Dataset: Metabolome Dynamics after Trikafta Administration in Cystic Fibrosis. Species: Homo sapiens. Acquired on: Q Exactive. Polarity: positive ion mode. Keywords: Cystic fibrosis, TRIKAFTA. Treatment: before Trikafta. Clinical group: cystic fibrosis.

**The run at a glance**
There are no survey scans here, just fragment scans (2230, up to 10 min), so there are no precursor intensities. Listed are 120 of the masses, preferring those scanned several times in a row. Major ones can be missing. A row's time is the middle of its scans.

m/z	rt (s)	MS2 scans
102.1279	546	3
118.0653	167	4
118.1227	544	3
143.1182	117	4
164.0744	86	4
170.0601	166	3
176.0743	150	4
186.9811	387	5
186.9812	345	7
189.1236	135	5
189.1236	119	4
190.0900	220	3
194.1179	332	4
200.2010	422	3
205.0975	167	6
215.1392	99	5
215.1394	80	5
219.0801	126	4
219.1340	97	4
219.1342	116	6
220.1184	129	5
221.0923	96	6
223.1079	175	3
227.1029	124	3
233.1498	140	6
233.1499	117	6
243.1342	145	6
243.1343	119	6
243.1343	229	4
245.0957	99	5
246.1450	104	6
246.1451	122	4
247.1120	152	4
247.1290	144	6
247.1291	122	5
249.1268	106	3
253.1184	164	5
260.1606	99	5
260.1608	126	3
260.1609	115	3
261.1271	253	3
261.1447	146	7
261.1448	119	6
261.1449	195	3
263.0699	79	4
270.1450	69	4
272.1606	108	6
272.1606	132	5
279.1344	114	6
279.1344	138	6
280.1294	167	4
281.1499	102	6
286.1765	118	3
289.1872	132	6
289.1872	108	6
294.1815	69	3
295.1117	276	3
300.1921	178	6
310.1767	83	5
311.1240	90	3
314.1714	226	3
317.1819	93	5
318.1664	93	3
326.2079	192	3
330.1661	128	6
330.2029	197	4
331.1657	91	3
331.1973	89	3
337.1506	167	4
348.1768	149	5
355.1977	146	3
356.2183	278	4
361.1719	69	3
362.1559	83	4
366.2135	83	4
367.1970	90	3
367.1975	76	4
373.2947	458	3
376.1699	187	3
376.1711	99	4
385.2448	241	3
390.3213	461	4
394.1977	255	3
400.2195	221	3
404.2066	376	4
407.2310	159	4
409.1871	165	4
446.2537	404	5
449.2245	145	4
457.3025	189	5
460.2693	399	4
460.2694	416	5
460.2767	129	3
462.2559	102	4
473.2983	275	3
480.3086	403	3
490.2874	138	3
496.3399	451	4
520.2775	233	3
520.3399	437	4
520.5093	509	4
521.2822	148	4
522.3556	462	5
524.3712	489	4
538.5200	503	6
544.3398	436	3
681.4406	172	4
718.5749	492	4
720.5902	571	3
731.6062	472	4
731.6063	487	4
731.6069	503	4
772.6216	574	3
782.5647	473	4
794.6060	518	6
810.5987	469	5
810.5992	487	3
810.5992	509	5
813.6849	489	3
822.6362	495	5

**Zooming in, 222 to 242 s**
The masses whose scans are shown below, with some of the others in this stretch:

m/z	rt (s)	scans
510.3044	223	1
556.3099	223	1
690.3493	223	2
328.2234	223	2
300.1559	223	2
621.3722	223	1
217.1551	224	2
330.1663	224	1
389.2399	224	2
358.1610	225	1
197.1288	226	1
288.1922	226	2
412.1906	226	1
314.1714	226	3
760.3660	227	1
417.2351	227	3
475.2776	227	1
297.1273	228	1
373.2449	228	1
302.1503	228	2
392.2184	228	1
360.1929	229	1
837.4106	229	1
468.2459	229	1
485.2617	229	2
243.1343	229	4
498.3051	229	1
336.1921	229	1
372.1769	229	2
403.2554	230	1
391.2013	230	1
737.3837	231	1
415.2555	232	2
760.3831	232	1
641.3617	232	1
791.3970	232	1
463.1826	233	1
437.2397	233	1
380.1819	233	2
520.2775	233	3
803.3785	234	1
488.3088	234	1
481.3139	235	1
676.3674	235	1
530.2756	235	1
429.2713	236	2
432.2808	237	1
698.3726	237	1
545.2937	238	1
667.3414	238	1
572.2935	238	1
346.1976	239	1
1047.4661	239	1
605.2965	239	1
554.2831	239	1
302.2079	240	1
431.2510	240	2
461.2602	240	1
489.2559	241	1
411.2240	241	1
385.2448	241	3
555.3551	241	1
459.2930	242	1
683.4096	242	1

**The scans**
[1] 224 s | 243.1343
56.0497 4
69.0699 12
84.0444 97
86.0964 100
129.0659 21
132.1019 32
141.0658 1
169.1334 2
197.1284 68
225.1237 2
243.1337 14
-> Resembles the [M+H]+ spectrum of Pyroglutamylvaline (CC(C)C(NC(=O)C1CCC(=O)N1)C(=O)O, m/z 229.1183); the precursor differs by +CH2. Formula C11H18N2O4, [M+H]+. Suggests one more CH2 (methylated form or homolog). The link is tentative.
Fragment ions: 56.0497 C3H6N+; 69.0699 C5H9+; 84.0444 C4H6NO+; 86.0964 C5H12N+; 129.0659 C5H9N2O2+; 132.1019 C6H14NO2+; 169.1334 C9H17N2O+ (C2H2O3 lost); 197.1284 C10H17N2O2+ (CH2O2 lost); 225.1237 C11H17N2O3+ (H2O lost); 243.1337 C11H19N2O4+ precursor

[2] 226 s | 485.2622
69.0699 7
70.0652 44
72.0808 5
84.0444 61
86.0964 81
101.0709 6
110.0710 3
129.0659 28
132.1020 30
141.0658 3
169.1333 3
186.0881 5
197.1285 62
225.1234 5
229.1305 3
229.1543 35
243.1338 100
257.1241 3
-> Elutes with scan 1, and the two masses fit one molecule, C11H18N2O4, as [M+H]+ there and [2M+H]+ here. From this scan alone: The ion at 243.1338 would be the monomer if this is a proton-bound dimer. Low-mass fragments fit 132.1020 C6H14NO2+, 129.0659 C5H9N2O2+, 101.0709 C4H9N2O+, 86.0964 C5H12N+, 84.0444 C4H6NO+, 72.0808 C4H10N+, 70.0652 C4H8N+, 69.0699 C5H9+. Formula: undetermined. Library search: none.

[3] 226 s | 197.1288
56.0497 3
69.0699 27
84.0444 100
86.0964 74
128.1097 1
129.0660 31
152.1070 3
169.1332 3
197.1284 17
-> Ion formula C10H17N2O2+; adduct and structure open. Class: Carboxylic acids and derivatives. Possibly formed in the source.
Fragment ions: 69.0699 C5H9+; 84.0444 C4H6NO+; 86.0964 C5H12N+; 129.0660 C5H9N2O2+ (C5H8 lost); 197.1284 C10H17N2O2+ precursor

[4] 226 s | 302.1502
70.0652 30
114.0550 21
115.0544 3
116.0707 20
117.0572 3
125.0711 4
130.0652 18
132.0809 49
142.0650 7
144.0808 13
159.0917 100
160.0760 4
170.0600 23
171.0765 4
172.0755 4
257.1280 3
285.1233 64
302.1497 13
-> [M+H]+ of C16H19N3O3. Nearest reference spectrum trp-pro, NC(Cc1c[nH]c2ccccc12)C(=O)N1CCCC1C(=O)O; the fit is partial, so an isomer is as likely.
Fragment ions: 132.0809 C9H10N+; 144.0808 C10H10N+; 159.0917 C10H11N2+; 170.0600 C11H8NO+; 257.1280 C15H17N2O2+ (CH3NO lost); 285.1233 C16H17N2O3+ (NH3 lost); 302.1497 C16H20N3O3+ precursor

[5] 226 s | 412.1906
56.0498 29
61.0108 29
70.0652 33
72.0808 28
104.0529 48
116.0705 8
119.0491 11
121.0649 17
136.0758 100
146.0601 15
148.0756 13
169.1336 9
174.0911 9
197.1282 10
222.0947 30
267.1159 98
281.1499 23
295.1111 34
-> Likely Met-Tyr-Val, CSCCC(N)C(=O)NC(Cc1ccc(O)cc1)C(=O)NC(C(=O)O)C(C)C or a close isomer (C19H29N3O5S, [M+H]+).
Fragment ions: 56.0498 C3H6N+; 61.0108 C2H5S+; 70.0652 C4H8N+; 72.0808 C4H10N+; 104.0529 C4H10NS+; 116.0705 C5H10NO2+; 119.0491 C8H7O+; 121.0649 C8H9O+; 136.0758 C8H10NO+; 146.0601 C9H8NO+; 148.0756 C9H10NO+; 169.1336 C9H17N2O+; 174.0911 C11H12NO+; 197.1282 C10H17N2O2+; 222.0947 C12H16NOS+; 267.1159 C13H19N2O2S+; 281.1499 C14H21N2O4+; 295.1111 C14H19N2O3S+

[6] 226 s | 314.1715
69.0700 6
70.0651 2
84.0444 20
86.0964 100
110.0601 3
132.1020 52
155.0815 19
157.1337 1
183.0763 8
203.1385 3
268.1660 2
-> Likely formula C14H23N3O5 ([M+H]+, ion C14H24N3O5+).
Chance of each structure for C14H23N3O5 [M+H]+: 8% CCC(C)C(NC(=O)C(C)NC(=O)C1CCC(=O)N1)C(=O)O (in silico); 3% CC(C)CC(NC(=O)C(C)NC(=O)C1CCC(=O)N1)C(=O)O (in silico); 89% not listed
Fragment ions: 69.0700 C5H9+; 84.0444 C4H6NO+; 86.0964 C5H12N+; 132.1020 C6H14NO2+; 155.0815 C7H11N2O2+; 183.0763 C8H11N2O3+

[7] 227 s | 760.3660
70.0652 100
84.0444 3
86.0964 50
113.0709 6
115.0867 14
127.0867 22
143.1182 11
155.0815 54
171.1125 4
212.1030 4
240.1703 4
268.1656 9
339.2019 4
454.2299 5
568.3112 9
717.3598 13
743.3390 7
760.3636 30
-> Likely formula C31H53N9O11S ([M+H]+, ion C31H54N9O11S+).
Fragment ions: 70.0652 C4H8N+; 86.0964 C5H12N+; 113.0709 C5H9N2O+; 115.0867 C5H11N2O+; 127.0867 C6H11N2O+; 143.1182 C7H15N2O+; 155.0815 C7H11N2O2+; 171.1125 C8H15N2O2+; 717.3598 C30H53N8O10S+ (HNCO lost); 743.3390 C31H51N8O11S+ (NH3 lost); 760.3636 C31H54N9O11S+ precursor

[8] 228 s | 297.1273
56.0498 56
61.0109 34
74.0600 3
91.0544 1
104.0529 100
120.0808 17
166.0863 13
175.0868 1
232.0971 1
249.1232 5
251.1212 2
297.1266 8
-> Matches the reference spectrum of H-Met-Phe-OH. Formula C14H20N2O3S, ion [M+H]+, structure CSCCC(N)C(=O)NC(Cc1ccccc1)C(=O)O.
Fragment ions: 56.0498 C3H6N+; 61.0109 C2H5S+; 74.0600 C3H8NO+; 91.0544 C7H7+ benzyl/tropylium; 104.0529 C4H10NS+; 120.0808 C8H10N+ phenylalanine immonium; 166.0863 C9H12NO2+; 175.0868 C10H11N2O+; 232.0971 C13H14NO3+; 249.1232 C13H17N2O3+ (CH4S lost); 251.1212 C13H19N2OS+ (CH2O2 lost); 297.1266 C14H21N2O3S+ precursor

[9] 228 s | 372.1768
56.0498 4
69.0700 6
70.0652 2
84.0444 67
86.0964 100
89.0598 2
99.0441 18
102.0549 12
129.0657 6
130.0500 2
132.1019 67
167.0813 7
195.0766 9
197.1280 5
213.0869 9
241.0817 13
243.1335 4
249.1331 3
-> Ion formula C16H26N3O7+; adduct and structure open. Class: Carboxylic acids and derivatives.
Chance of each structure for C16H27N3O8 [M+H-H2O]+: 10% Glu-Glu-Leu, CC(C)CC(NC(=O)C(CCC(=O)O)NC(=O)C(N)CCC(=O)O)C(=O)O; 4% Glu-Glu-Ile, CCC(C)C(NC(=O)C(CCC(=O)O)NC(=O)C(N)CCC(=O)O)C(=O)O; 86% not listed
Fragment ions: 56.0498 C3H6N+; 69.0700 C5H9+; 84.0444 C4H6NO+; 86.0964 C5H12N+; 99.0441 C5H7O2+; 102.0549 C4H8NO2+; 129.0657 C5H9N2O2+; 132.1019 C6H14NO2+; 167.0813 C8H11N2O2+; 195.0766 C9H11N2O3+; 197.1280 C10H17N2O2+; 213.0869 C9H13N2O4+; 241.0817 C10H13N2O5+

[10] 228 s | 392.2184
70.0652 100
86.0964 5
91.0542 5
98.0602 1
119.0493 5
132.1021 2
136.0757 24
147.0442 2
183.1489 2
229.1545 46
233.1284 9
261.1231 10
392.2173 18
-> [M+H]+ of C20H29N3O5; a weak lead is Tyr-Pro-Ile, CCC(C)C(NC(=O)C1CCCN1C(=O)C(N)Cc1ccc(O)cc1)C(=O)O or something close to it.
Chance of each structure for C20H29N3O5 [M+H]+: 19% Tyr-Pro-Ile, CCC(C)C(NC(=O)C1CCCN1C(=O)C(N)Cc1ccc(O)cc1)C(=O)O; 18% Tyr-Pro-Leu, CC(C)CC(NC(=O)C1CCCN1C(=O)C(N)Cc1ccc(O)cc1)C(=O)O; 63% not listed
Fragment ions: 70.0652 C4H8N+; 86.0964 C5H12N+; 91.0542 C7H7+; 119.0493 C8H7O+; 136.0757 C8H10NO+; 229.1545 C11H21N2O3+; 233.1284 C13H17N2O2+; 261.1231 C14H17N2O3+; 392.2173 C20H30N3O5+ precursor

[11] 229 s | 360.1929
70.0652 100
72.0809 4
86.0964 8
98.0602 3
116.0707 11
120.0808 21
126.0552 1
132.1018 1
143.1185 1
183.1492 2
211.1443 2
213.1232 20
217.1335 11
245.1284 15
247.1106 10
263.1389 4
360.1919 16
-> Likely Pro-Phe-Pro, O=C(NC(Cc1ccccc1)C(=O)N1CCCC1C(=O)O)C1CCCN1 or a close isomer (C19H25N3O4, [M+H]+).
Fragment ions: 70.0652 C4H8N+; 72.0809 C4H10N+; 86.0964 C5H12N+; 116.0707 C5H10NO2+; 120.0808 C8H10N+; 213.1232 C10H17N2O3+; 217.1335 C13H17N2O+; 245.1284 C14H17N2O2+; 247.1106 C16H13N3+•; 263.1389 C14H19N2O3+ (C5H7NO lost); 360.1919 C19H26N3O4+ precursor

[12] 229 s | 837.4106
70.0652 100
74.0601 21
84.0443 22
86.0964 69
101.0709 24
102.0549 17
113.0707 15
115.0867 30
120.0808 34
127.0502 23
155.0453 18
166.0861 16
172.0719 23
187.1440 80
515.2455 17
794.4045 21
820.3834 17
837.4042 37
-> Best ion formula, uncertain: C36H57N10O13+.
Fragment ions: 70.0652 C4H8N+; 74.0601 C3H8NO+; 84.0443 C4H6NO+; 86.0964 C5H12N+; 101.0709 C4H9N2O+; 102.0549 C4H8NO2+; 113.0707 C5H9N2O+; 115.0867 C5H11N2O+; 120.0808 C8H10N+; 127.0502 C5H7N2O2+; 155.0453 C6H7N2O3+; 166.0861 C9H12NO2+; 172.0719 C6H10N3O3+; 187.1440 C9H19N2O2+; 794.4045 C35H56N9O12+ (HNCO lost); 820.3834 C36H54N9O13+ (NH3 lost); 837.4042 C36H57N10O13+ precursor

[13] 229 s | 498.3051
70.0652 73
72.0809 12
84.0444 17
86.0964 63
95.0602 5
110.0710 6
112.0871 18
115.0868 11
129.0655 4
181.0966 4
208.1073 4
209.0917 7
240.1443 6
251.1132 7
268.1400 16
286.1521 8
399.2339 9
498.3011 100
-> Likely formula C22H39N7O6 ([M+H]+, ion C22H40N7O6+).
Chance of each structure for C22H39N7O6 [M+H]+: 12% CC(C)CC(NC(=O)C(CCCNC(=N)N)NC(=O)C1CCC(=O)N1)C(=O)NC(C(=O)O)C(C)C (in silico); 88% not listed
Fragment ions: 70.0652 C4H8N+; 72.0809 C4H10N+; 84.0444 C4H6NO+; 86.0964 C5H12N+; 95.0602 C5H7N2+; 110.0710 C5H8N3+; 112.0871 C5H10N3+; 115.0868 C5H11N2O+; 129.0655 C5H9N2O2+; 181.0966 C9H13N2O2+; 208.1073 C10H14N3O2+; 209.0917 C10H13N2O3+; 240.1443 C9H22NO6+; 251.1132 C11H15N4O3+; 268.1400 C11H18N5O3+; 399.2339 C17H31N6O5+ (C5H9NO lost); 498.3011 C22H40N7O6+ precursor

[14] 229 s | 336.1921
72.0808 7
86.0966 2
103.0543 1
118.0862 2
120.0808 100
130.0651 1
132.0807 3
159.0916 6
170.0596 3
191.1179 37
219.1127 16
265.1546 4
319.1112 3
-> [M+H]+ of C17H25N3O4; a weak lead is Ala-Phe-Val, CC(N)C(=O)NC(Cc1ccccc1)C(=O)NC(C(=O)O)C(C)C or something close to it.
Fragment ions: 72.0808 C4H10N+; 120.0808 C8H10N+; 159.0916 C10H11N2+; 191.1179 C11H15N2O+; 219.1127 C12H15N2O2+; 265.1546 C14H21N2O3+ (C3H5NO lost)

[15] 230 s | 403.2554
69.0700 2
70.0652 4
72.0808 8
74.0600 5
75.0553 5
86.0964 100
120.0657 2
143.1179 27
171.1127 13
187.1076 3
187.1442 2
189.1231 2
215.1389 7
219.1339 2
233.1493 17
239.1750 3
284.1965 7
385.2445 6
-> Likely formula C18H34N4O6 ([M+H]+, ion C18H35N4O6+).
Fragment ions: 70.0652 C4H8N+; 72.0808 C4H10N+; 74.0600 C3H8NO+; 75.0553 C2H7N2O+; 86.0964 C5H12N+; 143.1179 C7H15N2O+; 171.1127 C8H15N2O2+; 215.1389 C10H19N2O3+; 233.1493 C10H21N2O4+; 284.1965 C14H26N3O3+; 385.2445 C18H33N4O5+ (H2O lost)

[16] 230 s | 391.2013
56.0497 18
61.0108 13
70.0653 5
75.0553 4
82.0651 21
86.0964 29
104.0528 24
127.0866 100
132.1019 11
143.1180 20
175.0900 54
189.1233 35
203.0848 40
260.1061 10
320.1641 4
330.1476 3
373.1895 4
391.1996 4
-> Likely formula C16H30N4O5S ([M+H]+, ion C16H31N4O5S+).
Fragment ions: 56.0497 C3H6N+; 61.0108 C2H5S+; 70.0653 C4H8N+; 75.0553 C2H7N2O+; 82.0651 C5H8N+; 86.0964 C5H12N+; 104.0528 C4H10NS+; 127.0866 C6H11N2O+; 132.1019 C6H14NO2+; 143.1180 C7H15N2O+; 175.0900 C7H15N2OS+; 189.1233 C8H17N2O3+; 260.1061 C10H18N3O3S+; 320.1641 C13H26N3O4S+ (C3H5NO lost); 391.1996 C16H31N4O5S+ precursor

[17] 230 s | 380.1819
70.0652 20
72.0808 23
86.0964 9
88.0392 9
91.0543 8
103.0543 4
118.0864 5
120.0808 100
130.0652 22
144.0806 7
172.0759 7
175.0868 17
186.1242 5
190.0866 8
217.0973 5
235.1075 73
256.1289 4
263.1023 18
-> [M+H]+ of C18H25N3O6; a weak lead is Asp-Phe-Val, CC(C)C(NC(=O)C(Cc1ccccc1)NC(=O)C(N)CC(=O)O)C(=O)O or something close to it.
Fragment ions: 70.0652 C4H8N+; 72.0808 C4H10N+; 86.0964 C5H12N+; 88.0392 C3H6NO2+; 91.0543 C7H7+; 118.0864 C5H12NO2+; 120.0808 C8H10N+; 130.0652 C9H8N+; 144.0806 C10H10N+; 172.0759 C11H10NO+; 175.0868 C10H11N2O+; 186.1242 C8H16N3O2+; 190.0866 C11H12NO2+; 217.0973 C12H13N2O2+; 235.1075 C12H15N2O3+; 263.1023 C13H15N2O4+

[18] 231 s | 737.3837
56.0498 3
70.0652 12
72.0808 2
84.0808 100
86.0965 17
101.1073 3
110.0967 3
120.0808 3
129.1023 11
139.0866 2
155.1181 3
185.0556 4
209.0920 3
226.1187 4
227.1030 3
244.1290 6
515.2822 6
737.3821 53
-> Likely formula C33H52N8O11 ([M+H]+, ion C33H53N8O11+). A better scan would help confirm this.
Fragment ions: 70.0652 C4H8N+; 84.0808 C5H10N+; 86.0965 C5H12N+; 129.1023 C6H13N2O+; 226.1187 C10H16N3O3+; 244.1290 C10H18N3O4+; 515.2822 C22H39N6O8+; 737.3821 C33H53N8O11+ precursor

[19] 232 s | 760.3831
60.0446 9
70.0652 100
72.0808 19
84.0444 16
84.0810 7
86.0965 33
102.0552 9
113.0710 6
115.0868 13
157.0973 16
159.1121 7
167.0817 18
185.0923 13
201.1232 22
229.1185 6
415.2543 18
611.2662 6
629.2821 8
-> Low-mass fragments fit 167.0817 C8H11N2O2+, 157.0973 C7H13N2O2+, 115.0868 C5H11N2O+, 113.0710 C5H9N2O+, 102.0552 C4H8NO2+, 86.0965 C5H12N+, 84.0810 C5H10N+, 84.0444 C4H6NO+, 72.0808 C4H10N+, 70.0652 C4H8N+, 60.0446 C2H6NO+. Formula: undetermined. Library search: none.

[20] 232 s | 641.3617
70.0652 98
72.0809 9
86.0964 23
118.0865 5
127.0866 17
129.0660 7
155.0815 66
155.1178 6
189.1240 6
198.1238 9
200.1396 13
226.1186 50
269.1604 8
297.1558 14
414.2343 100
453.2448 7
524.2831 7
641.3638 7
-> Likely formula C28H48N8O9 ([M+H]+, ion C28H49N8O9+).
Fragment ions: 70.0652 C4H8N+; 72.0809 C4H10N+; 86.0964 C5H12N+; 118.0865 C5H12NO2+; 127.0866 C6H11N2O+; 129.0660 C5H9N2O2+; 155.0815 C7H11N2O2+; 155.1178 C8H15N2O+; 189.1240 C8H17N2O3+; 198.1238 C9H16N3O2+; 200.1396 C9H18N3O2+; 226.1186 C10H16N3O3+; 414.2343 C18H32N5O6+; 453.2448 C20H33N6O6+; 641.3638 C28H49N8O9+ precursor

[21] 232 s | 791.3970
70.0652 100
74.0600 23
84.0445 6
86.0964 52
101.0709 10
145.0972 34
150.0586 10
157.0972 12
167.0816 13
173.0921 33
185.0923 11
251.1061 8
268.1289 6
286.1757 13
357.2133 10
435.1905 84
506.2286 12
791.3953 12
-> Likely formula C33H58N8O12S ([M+H]+, ion C33H59N8O12S+).
Fragment ions: 70.0652 C4H8N+; 74.0600 C3H8NO+; 84.0445 C4H6NO+; 86.0964 C5H12N+; 101.0709 C4H9N2O+; 145.0972 C6H13N2O2+; 150.0586 C5H12NO2S+; 157.0972 C7H13N2O2+; 173.0921 C7H13N2O3+; 268.1289 C12H18N3O4+; 286.1757 C13H24N3O4+; 791.3953 C33H59N8O12S+ precursor

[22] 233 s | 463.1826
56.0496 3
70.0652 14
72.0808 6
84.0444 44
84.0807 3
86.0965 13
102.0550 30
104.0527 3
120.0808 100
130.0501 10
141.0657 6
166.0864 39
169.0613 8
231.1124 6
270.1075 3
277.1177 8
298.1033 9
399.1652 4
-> Likely formula C21H26N4O8 ([M+H]+, ion C21H27N4O8+).
Chance of each structure: 17% O=C(O)CCC(NC(=O)CNC(=O)C1CCC(=O)N1)C(=O)NC(Cc1ccccc1)C(=O)O as [M+H]+ (in silico); 3% NCC(=O)NC(CCC(=O)O)C(=O)NC(CCC(=O)O)C(=O)NC(Cc1ccccc1)C(=O)O as [M+H-H2O]+ (in silico); 80% not listed
Fragment ions: 70.0652 C4H8N+; 72.0808 C4H10N+; 84.0444 C4H6NO+; 86.0965 C5H12N+; 102.0550 C4H8NO2+; 120.0808 C8H10N+; 130.0501 C5H8NO3+; 141.0657 C6H9N2O2+; 166.0864 C9H12NO2+; 169.0613 C7H9N2O3+; 231.1124 C13H15N2O2+; 277.1177 C14H17N2O4+; 298.1033 C12H16N3O6+; 399.1652 C20H23N4O5+ (CH2O2 + H2O lost)

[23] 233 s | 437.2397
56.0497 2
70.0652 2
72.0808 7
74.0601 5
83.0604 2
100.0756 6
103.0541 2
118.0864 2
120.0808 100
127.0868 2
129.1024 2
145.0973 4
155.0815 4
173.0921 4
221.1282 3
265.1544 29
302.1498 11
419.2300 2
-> Likely formula C21H32N4O6 ([M+H]+, ion C21H33N4O6+).
Fragment ions: 72.0808 C4H10N+; 74.0601 C3H8NO+; 100.0756 C5H10NO+; 120.0808 C8H10N+; 265.1544 C14H21N2O3+; 302.1498 C16H20N3O3+

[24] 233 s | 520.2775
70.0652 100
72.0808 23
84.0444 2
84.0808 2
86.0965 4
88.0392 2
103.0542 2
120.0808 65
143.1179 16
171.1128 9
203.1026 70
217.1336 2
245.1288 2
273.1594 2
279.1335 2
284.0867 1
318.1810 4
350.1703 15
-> Likely formula C25H37N5O7 ([M+H]+, ion C25H38N5O7+).
Chance of each structure for C25H37N5O7 [M+H]+: 14% CC(N)C(=O)NC(C(=O)NC(Cc1ccccc1)C(=O)N1CCCC1C(=O)NC(CO)C(=O)O)C(C)C (in silico); 86% not listed
Fragment ions: 70.0652 C4H8N+; 72.0808 C4H10N+; 86.0965 C5H12N+; 120.0808 C8H10N+; 143.1179 C7H15N2O+; 171.1128 C8H15N2O2+; 203.1026 C8H15N2O4+; 318.1810 C17H24N3O3+; 350.1703 C17H24N3O5+

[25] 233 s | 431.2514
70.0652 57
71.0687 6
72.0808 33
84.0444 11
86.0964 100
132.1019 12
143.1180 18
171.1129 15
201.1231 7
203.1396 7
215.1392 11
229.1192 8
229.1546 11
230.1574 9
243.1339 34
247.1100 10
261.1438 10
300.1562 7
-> Likely formula C19H34N4O7 ([M+H]+, ion C19H35N4O7+).
Fragment ions: 70.0652 C4H8N+; 72.0808 C4H10N+; 84.0444 C4H6NO+; 86.0964 C5H12N+; 132.1019 C6H14NO2+; 143.1180 C7H15N2O+; 171.1129 C8H15N2O2+; 201.1231 C9H17N2O3+; 203.1396 C9H19N2O3+; 215.1392 C10H19N2O3+; 229.1192 C10H17N2O4+; 229.1546 C11H21N2O3+; 243.1339 C11H19N2O4+; 261.1438 C11H21N2O5+; 300.1562 C13H22N3O5+

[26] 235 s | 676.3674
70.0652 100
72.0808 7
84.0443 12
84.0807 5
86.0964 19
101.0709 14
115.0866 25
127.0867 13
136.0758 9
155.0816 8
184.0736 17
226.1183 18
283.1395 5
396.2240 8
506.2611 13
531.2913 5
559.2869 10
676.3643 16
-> Low-mass fragments fit 155.0816 C7H11N2O2+, 136.0758 C8H10NO+, 127.0867 C6H11N2O+, 115.0866 C5H11N2O+, 101.0709 C4H9N2O+, 86.0964 C5H12N+, 84.0443 C4H6NO+, 72.0808 C4H10N+, 70.0652 C4H8N+. Formula: undetermined. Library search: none.

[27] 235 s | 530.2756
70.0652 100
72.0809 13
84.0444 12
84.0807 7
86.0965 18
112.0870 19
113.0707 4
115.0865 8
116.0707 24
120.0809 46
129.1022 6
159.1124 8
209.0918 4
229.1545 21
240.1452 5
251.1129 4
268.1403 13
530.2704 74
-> Likely formula C25H35N7O6 ([M+H]+, ion C25H36N7O6+).
Fragment ions: 70.0652 C4H8N+; 72.0809 C4H10N+; 84.0444 C4H6NO+; 84.0807 C5H10N+; 86.0965 C5H12N+; 112.0870 C5H10N3+; 115.0865 C5H11N2O+; 116.0707 C5H10NO2+; 120.0809 C8H10N+; 129.1022 C6H13N2O+; 159.1124 C7H15N2O2+; 229.1545 C11H21N2O3+; 268.1403 C11H18N5O3+; 530.2704 C25H36N7O6+ precursor

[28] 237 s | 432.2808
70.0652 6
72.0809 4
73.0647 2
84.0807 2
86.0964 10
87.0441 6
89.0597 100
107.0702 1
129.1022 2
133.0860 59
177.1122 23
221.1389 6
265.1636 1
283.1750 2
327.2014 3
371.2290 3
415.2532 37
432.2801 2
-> [M+NH4]+ of C18H38O10, probably Nonaethylene glycol, OCCOCCOCCOCCOCCOCCOCCOCCOCCO.
Chance of each structure for C18H38O10 [M+NH4]+: 87% Nonaethylene glycol, OCCOCCOCCOCCOCCOCCOCCOCCOCCO; 13% not listed
Fragment ions: 87.0441 C4H7O2+; 89.0597 C4H9O2+; 133.0860 C6H13O3+; 177.1122 C8H17O4+; 221.1389 C10H21O5+; 415.2532 C18H39O10+ (NH3 lost); 432.2801 C18H42NO10+ precursor

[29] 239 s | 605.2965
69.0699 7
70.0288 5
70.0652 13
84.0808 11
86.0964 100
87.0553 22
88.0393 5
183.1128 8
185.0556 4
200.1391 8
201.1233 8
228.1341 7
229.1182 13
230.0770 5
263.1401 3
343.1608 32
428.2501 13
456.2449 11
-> Best ion formula, uncertain: C25H45N6O9S+.
Fragment ions: 69.0699 C5H9+; 70.0288 C3H4NO+; 70.0652 C4H8N+; 84.0808 C5H10N+; 86.0964 C5H12N+; 87.0553 C3H7N2O+; 88.0393 C3H6NO2+; 183.1128 C9H15N2O2+; 200.1391 C9H18N3O2+; 201.1233 C9H17N2O3+; 228.1341 C10H18N3O3+; 229.1182 C10H17N2O4+; 230.0770 C8H12N3O5+; 343.1608 C14H23N4O6+; 428.2501 C19H34N5O6+

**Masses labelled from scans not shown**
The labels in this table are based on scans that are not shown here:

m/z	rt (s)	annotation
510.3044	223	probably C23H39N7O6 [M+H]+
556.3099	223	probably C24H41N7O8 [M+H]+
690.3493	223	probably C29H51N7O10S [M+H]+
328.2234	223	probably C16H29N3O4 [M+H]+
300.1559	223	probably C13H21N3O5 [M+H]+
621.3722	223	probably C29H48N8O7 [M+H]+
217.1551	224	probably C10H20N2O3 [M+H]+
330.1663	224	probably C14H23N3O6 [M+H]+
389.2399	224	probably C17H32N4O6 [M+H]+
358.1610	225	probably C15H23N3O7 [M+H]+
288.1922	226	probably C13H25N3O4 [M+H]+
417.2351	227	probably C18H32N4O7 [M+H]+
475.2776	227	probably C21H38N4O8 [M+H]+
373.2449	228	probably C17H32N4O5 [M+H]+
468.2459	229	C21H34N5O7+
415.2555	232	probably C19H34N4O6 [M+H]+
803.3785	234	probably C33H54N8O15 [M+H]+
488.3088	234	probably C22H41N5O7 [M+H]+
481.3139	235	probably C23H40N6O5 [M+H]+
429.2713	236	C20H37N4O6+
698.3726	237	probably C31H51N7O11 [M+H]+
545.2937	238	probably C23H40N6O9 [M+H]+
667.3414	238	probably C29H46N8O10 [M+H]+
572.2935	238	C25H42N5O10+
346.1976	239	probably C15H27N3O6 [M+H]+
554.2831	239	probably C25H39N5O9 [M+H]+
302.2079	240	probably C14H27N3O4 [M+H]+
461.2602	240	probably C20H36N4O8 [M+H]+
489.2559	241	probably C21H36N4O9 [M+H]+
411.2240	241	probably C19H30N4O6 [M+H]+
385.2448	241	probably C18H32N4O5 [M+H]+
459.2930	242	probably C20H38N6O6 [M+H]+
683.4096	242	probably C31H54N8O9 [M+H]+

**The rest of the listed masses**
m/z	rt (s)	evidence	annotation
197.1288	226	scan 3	C10H17N2O2+
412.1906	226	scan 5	likely Met-Tyr-Val or an isomer, C19H29N3O5S [M+H]+
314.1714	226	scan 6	probably C14H23N3O5 [M+H]+
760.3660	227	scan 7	probably C31H53N9O11S [M+H]+
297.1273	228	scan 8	putatively H-Met-Phe-OH, C14H20N2O3S [M+H]+
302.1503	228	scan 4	tentatively trp-pro or an isomer, C16H19N3O3 [M+H]+
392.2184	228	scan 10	tentatively Tyr-Pro-Ile or an isomer, C20H29N3O5 [M+H]+
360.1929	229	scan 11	likely Pro-Phe-Pro or an isomer, C19H25N3O4 [M+H]+
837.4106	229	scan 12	tentatively C36H57N10O13+
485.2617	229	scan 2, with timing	probably [2M+H]+ of the molecule that gives 243.1343 (C11H18N2O4)
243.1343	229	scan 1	probably C11H18N2O4 [M+H]+
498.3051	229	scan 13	probably C22H39N7O6 [M+H]+
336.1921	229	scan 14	tentatively Ala-Phe-Val or an isomer, C17H25N3O4 [M+H]+
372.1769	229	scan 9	C16H26N3O7+
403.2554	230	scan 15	probably C18H34N4O6 [M+H]+
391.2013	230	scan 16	probably C16H30N4O5S [M+H]+
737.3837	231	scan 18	probably C33H52N8O11 [M+H]+
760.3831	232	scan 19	unassigned
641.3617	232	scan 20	probably C28H48N8O9 [M+H]+
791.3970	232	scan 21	probably C33H58N8O12S [M+H]+
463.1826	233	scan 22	probably C21H26N4O8 [M+H]+
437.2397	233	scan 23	probably C21H32N4O6 [M+H]+
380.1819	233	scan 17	tentatively Asp-Phe-Val or an isomer, C18H25N3O6 [M+H]+
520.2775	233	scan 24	probably C25H37N5O7 [M+H]+
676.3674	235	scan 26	unassigned
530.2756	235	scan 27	probably C25H35N7O6 [M+H]+
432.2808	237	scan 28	likely Nonaethylene glycol, C18H38O10 [M+NH4]+, usually a lab contaminant
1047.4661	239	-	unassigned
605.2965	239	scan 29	tentatively C25H45N6O9S+
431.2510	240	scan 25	probably C19H34N4O7 [M+H]+
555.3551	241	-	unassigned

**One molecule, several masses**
- At 229 s, 2 masses probably come from one molecule, C11H18N2O4: 243.1343 [M+H]+ and 485.2617 [2M+H]+.